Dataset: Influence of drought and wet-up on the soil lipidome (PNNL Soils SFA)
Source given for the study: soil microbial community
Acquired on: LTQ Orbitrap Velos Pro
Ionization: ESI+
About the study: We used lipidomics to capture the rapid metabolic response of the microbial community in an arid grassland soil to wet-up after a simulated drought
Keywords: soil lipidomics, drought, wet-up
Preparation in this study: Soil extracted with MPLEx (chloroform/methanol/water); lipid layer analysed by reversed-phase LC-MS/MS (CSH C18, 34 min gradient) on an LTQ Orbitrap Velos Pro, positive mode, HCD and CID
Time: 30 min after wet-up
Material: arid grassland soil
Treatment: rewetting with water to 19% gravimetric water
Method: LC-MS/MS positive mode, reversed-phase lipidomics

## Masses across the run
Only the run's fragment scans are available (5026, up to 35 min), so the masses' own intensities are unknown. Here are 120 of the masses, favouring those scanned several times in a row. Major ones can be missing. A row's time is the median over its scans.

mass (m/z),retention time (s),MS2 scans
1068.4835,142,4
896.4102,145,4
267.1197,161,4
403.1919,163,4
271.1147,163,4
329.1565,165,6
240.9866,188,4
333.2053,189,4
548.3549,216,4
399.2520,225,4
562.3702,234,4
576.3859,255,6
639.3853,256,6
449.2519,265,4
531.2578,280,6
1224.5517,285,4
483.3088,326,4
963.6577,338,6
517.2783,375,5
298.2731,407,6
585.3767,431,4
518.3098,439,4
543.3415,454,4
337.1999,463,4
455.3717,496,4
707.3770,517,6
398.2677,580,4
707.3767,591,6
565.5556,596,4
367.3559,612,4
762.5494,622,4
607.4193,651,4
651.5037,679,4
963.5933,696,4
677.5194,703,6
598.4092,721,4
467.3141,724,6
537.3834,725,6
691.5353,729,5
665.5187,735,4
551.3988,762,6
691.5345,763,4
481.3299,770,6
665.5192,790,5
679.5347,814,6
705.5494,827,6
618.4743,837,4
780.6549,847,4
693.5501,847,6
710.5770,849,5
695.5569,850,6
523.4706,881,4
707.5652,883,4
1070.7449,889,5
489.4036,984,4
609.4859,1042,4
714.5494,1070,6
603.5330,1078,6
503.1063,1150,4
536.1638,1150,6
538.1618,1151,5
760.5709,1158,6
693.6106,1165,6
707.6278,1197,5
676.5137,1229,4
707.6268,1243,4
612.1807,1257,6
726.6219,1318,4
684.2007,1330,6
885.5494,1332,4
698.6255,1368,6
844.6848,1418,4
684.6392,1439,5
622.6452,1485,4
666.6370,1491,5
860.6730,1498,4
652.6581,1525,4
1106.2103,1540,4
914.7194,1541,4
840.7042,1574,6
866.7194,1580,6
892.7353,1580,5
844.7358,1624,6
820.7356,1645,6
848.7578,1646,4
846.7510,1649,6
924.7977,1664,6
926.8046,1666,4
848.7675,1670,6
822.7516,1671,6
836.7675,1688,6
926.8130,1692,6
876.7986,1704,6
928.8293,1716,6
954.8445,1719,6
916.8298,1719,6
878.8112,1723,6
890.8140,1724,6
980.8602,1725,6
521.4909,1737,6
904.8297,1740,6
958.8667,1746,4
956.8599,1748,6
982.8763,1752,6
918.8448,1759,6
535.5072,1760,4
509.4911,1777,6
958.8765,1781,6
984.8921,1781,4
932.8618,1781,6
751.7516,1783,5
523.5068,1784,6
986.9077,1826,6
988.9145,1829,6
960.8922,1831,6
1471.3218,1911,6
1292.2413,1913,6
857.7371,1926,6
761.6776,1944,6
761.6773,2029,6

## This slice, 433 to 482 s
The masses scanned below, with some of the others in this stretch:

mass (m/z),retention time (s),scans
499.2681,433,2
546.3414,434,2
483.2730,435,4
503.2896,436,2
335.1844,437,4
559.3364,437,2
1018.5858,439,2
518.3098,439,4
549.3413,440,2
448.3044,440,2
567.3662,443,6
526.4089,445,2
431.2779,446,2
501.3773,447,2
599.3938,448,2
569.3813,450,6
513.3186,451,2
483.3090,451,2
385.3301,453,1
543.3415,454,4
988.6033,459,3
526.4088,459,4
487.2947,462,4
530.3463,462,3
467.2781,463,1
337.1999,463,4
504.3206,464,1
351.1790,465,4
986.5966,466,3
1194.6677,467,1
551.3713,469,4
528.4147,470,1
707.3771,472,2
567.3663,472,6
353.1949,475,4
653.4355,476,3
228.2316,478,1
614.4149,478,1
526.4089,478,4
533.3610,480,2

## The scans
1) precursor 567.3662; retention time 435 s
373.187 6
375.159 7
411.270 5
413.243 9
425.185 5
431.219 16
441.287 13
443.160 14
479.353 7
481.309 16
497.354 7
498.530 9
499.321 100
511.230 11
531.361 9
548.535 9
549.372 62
Ion C35H51O6+, likely [M+H]+ of C35H50O6; structure open. This scan alone may not settle the call.
Assigned peaks: 479.353: C32H47O3+; 481.309: C34H41O2+; 499.321: C34H43O3+

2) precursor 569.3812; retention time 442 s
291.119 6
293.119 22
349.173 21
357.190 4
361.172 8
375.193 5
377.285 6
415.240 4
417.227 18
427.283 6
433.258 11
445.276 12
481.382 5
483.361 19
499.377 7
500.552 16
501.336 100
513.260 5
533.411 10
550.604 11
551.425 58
Ion formula probably C35H53O6+. This scan alone may not settle the call.

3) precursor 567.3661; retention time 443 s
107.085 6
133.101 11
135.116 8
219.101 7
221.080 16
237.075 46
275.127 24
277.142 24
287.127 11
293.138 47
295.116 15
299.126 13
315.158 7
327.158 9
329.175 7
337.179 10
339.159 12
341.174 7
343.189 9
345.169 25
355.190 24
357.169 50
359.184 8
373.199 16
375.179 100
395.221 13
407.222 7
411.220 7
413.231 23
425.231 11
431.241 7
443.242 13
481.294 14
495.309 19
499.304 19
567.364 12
Ion C35H51O6+, likely [M+H]+ of C35H50O6; structure open.
Assigned peaks: 107.085: C8H11+; 133.101: C10H13+; 135.116: C10H15+; 219.101: C13H15O3+; 221.080: C12H13O4+; 237.075: C12H13O5+; 275.127: C16H19O4+; 277.142: C16H21O4+; 287.127: C17H19O4+; 293.138: C16H21O5+; 295.116: C15H19O6+; 299.126: C18H19O4+; 315.158: C19H23O4+; 327.158: C20H23O4+; 329.175: C20H25O4+; 337.179: C22H25O3+; 339.159: C21H23O4+; 341.174: C21H25O4+; 343.189: C21H27O4+; 345.169: C20H25O5+; 355.190: C22H27O4+; 357.169: C21H25O5+; 359.184: C21H27O5+; 373.199: C22H29O5+; 375.179: C21H27O6+; 395.221: C25H31O4+; 407.222: C26H31O4+; 413.231: C25H33O5+; 425.231: C26H33O5+; 431.241: C25H35O6+; 443.242: C26H35O6+; 481.294: C30H41O5+; 495.309: C31H43O5+; 499.304: C30H43O6+; 567.364: C35H51O6+ (precursor)

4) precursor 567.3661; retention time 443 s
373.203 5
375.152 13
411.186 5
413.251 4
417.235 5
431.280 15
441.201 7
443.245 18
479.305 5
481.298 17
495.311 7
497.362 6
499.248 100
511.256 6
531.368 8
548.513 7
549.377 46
Ion formula C35H51O6+; adduct and structure open. This scan alone may not settle the call. Much of the strong signal is not assigned to this ion.

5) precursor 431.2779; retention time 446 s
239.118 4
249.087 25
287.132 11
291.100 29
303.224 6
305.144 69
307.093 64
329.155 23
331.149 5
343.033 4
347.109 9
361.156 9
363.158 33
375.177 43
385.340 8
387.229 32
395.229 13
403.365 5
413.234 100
Ion formula C26H39O5+; adduct and structure open. This scan alone may not settle the call. Much of the strong signal is not assigned to this ion.

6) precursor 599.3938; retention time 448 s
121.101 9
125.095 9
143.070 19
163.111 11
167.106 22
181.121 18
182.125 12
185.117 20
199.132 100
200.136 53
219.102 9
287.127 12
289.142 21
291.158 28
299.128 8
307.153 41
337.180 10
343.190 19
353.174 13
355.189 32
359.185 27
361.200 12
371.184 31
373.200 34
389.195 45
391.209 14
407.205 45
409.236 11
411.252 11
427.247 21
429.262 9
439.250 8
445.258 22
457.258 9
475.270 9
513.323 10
Ion formula probably C36H55O7+.
Assigned peaks: 121.101: C9H13+; 125.095: C8H13O+; 143.070: C7H11O3+; 163.111: C11H15O+; 167.106: C10H15O2+; 181.121: C11H17O2+; 185.117: C10H17O3+; 199.132: C11H19O3+; 219.102: C13H15O3+; 287.127: C17H19O4+; 289.142: C17H21O4+; 291.158: C17H23O4+; 299.128: C18H19O4+; 307.153: C17H23O5+; 337.180: C22H25O3+; 343.190: C21H27O4+; 353.174: C22H25O4+; 355.189: C22H27O4+; 359.185: C21H27O5+; 361.200: C21H29O5+; 371.184: C22H27O5+; 373.200: C22H29O5+; 389.195: C22H29O6+; 391.209: C22H31O6+; 407.205: C22H31O7+; 409.236: C26H33O4+; 411.252: C26H35O4+; 427.247: C26H35O5+; 429.262: C26H37O5+; 445.258: C26H37O6+; 457.258: C27H37O6+

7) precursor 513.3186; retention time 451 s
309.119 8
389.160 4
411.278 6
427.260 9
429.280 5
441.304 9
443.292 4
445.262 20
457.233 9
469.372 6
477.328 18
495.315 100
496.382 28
Ion formula probably C31H45O6+. Another ion of the same compound would help confirm this.

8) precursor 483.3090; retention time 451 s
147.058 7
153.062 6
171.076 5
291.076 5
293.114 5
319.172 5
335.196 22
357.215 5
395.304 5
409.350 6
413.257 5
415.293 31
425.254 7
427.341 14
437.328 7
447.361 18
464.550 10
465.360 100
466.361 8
Ion formula C30H43O5+; adduct and structure open. This scan alone may not settle the call. Much of the strong signal is not assigned to this ion.

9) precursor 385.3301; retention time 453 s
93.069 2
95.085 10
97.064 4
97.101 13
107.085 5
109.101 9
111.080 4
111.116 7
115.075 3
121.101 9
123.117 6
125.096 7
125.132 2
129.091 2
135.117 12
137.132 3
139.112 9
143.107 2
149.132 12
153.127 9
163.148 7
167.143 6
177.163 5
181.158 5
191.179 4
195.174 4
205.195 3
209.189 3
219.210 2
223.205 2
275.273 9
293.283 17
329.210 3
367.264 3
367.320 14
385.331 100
Tentatively the lipid MG 20:1 (C23H44O4, [M+H]+).
Assigned peaks: 93.069: C7H9+; 95.085: C7H11+; 97.064: C6H9O+; 97.101: C7H13+; 107.085: C8H11+; 109.101: C8H13+; 111.080: C7H11O+; 111.116: C8H15+; 115.075: C6H11O2+; 121.101: C9H13+; 123.117: C9H15+; 125.096: C8H13O+; 125.132: C9H17+; 129.091: C7H13O2+; 135.117: C10H15+; 137.132: C10H17+; 139.112: C9H15O+; 143.107: C8H15O2+; 149.132: C11H17+; 153.127: C10H17O+; 163.148: C12H19+; 167.143: C11H19O+; 177.163: C13H21+; 181.158: C12H21O+; 191.179: C14H23+; 195.174: C13H23O+; 205.195: C15H25+; 209.189: C14H25O+; 223.205: C15H27O+; 275.273: C20H35+; 293.283: C20H37O+; 367.320: C23H43O3+; 385.331: C23H45O4+ (precursor)

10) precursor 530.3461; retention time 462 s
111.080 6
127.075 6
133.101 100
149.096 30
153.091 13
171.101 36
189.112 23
Ion C31H48NO6+, likely [M+NH4]+ of C31H44O6; structure open.
Assigned peaks: 111.080: C7H11O+; 127.075: C7H11O2+; 133.101: C10H13+; 149.096: C10H13O+; 153.091: C9H13O2+; 171.101: C9H15O3+; 189.112: C9H17O4+

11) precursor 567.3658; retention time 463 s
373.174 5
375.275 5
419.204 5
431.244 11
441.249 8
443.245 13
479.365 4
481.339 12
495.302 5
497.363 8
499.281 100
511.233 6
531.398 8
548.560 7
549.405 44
Ion formula C35H51O6+; adduct and structure open. This scan alone may not settle the call. Much of the strong signal is not assigned to this ion.

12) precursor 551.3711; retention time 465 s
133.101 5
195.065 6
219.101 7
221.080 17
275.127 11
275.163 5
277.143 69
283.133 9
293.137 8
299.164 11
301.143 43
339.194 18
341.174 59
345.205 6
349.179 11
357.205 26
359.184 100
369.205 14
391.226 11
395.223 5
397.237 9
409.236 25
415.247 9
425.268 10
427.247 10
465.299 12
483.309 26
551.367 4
Ion C35H51O5+, likely [M+H]+ of C35H50O5; structure open.
Assigned peaks: 133.101: C10H13+; 195.065: C10H11O4+; 219.101: C13H15O3+; 221.080: C12H13O4+; 275.127: C16H19O4+; 275.163: C17H23O3+; 277.143: C16H21O4+; 283.133: C18H19O3+; 293.137: C16H21O5+; 299.164: C19H23O3+; 301.143: C18H21O4+; 339.194: C22H27O3+; 341.174: C21H25O4+; 345.205: C21H29O4+; 349.179: C23H25O3+; 357.205: C22H29O4+; 359.184: C21H27O5+; 369.205: C23H29O4+; 391.226: C26H31O3+; 397.237: C25H33O4+; 409.236: C26H33O4+; 415.247: C25H35O5+; 425.268: C27H37O4+; 427.247: C26H35O5+; 465.299: C30H41O4+; 483.309: C30H43O5+; 551.367: C35H51O5+ (precursor)

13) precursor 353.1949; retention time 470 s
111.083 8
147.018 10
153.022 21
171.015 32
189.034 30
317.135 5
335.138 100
Ion formula C19H29O6+; adduct and structure open. This scan alone may not settle the call. Much of the strong signal is not assigned to this ion.

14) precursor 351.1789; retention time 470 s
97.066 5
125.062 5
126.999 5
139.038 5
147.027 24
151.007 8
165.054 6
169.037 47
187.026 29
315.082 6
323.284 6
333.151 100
Ion formula C19H27O6+; adduct and structure open. This scan alone may not settle the call. Much of the strong signal is not assigned to this ion.

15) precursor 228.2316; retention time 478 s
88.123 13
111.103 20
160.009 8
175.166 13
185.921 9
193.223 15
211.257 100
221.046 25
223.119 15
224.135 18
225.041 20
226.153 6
Ion formula probably C14H30NO+. This scan alone may not settle the call. Much of the strong signal is not assigned to this ion.

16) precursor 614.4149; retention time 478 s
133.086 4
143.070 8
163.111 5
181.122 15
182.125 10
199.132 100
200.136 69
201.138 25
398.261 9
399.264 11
Ion formula probably C33H58NO9+. What was isolated is the M+2 isotope of that ion.

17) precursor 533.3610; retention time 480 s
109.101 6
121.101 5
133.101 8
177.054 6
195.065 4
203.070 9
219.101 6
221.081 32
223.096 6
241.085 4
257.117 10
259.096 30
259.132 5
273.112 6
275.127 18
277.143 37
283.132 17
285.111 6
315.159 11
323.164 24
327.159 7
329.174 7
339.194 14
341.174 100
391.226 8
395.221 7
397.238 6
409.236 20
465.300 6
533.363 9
Ion formula probably C35H49O4+. Another ion of the same compound would help confirm this.
Assigned peaks: 109.101: C8H13+; 121.101: C9H13+; 133.101: C10H13+; 177.054: C10H9O3+; 195.065: C10H11O4+; 203.070: C12H11O3+; 219.101: C13H15O3+; 221.081: C12H13O4+; 223.096: C12H15O4+; 241.085: C15H13O3+; 257.117: C16H17O3+; 259.096: C15H15O4+; 259.132: C16H19O3+; 273.112: C16H17O4+; 275.127: C16H19O4+; 277.143: C16H21O4+; 283.132: C18H19O3+; 285.111: C17H17O4+; 315.159: C19H23O4+; 323.164: C21H23O3+; 327.159: C20H23O4+; 329.174: C20H25O4+; 339.194: C22H27O3+; 341.174: C21H25O4+; 391.226: C26H31O3+; 395.221: C25H31O4+; 397.238: C25H33O4+; 409.236: C26H33O4+; 465.300: C30H41O4+; 533.363: C35H49O4+ (precursor)

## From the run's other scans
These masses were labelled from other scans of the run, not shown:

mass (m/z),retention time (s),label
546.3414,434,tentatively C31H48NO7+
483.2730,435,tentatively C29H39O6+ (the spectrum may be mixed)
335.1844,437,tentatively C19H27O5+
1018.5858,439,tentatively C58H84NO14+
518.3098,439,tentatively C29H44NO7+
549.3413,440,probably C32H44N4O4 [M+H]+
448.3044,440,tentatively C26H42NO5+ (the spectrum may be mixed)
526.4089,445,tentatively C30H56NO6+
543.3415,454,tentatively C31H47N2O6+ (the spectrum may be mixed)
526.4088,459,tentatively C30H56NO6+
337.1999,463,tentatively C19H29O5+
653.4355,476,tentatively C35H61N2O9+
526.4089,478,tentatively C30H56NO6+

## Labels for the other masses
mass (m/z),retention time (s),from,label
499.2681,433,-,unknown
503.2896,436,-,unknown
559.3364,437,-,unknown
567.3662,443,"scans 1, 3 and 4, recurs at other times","probably C35H50O6 [M+H]+ (perhaps background, or a peak's tail)"
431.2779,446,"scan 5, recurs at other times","probably C26H39O5+ (the spectrum may be mixed) (perhaps background, or a peak's tail)"
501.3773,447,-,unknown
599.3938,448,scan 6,tentatively C36H55O7+
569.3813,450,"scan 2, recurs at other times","tentatively C35H53O6+ (perhaps background, or a peak's tail)"
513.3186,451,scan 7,tentatively C31H45O6+
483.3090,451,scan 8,probably C30H43O5+ (the spectrum may be mixed)
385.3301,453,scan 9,"tentatively MG 20:1, C23H44O4 [M+H]+"
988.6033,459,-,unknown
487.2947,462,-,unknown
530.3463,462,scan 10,probably C31H44O6 [M+NH4]+
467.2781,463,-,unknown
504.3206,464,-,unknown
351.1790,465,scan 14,probably C19H27O6+ (the spectrum may be mixed)
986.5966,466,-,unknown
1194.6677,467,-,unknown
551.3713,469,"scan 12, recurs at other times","probably C35H50O5 [M+H]+ (perhaps background, or a peak's tail)"
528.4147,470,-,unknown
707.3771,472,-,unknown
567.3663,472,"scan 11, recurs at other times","probably C35H51O6+ (the spectrum may be mixed) (perhaps background, or a peak's tail)"
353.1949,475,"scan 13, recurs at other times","probably C19H29O6+ (the spectrum may be mixed) (perhaps background, or a peak's tail)"
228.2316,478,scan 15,tentatively C14H30NO+ (the spectrum may be mixed)
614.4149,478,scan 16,perhaps an isotope peak of C33H58NO9+
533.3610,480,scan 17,tentatively C35H49O4+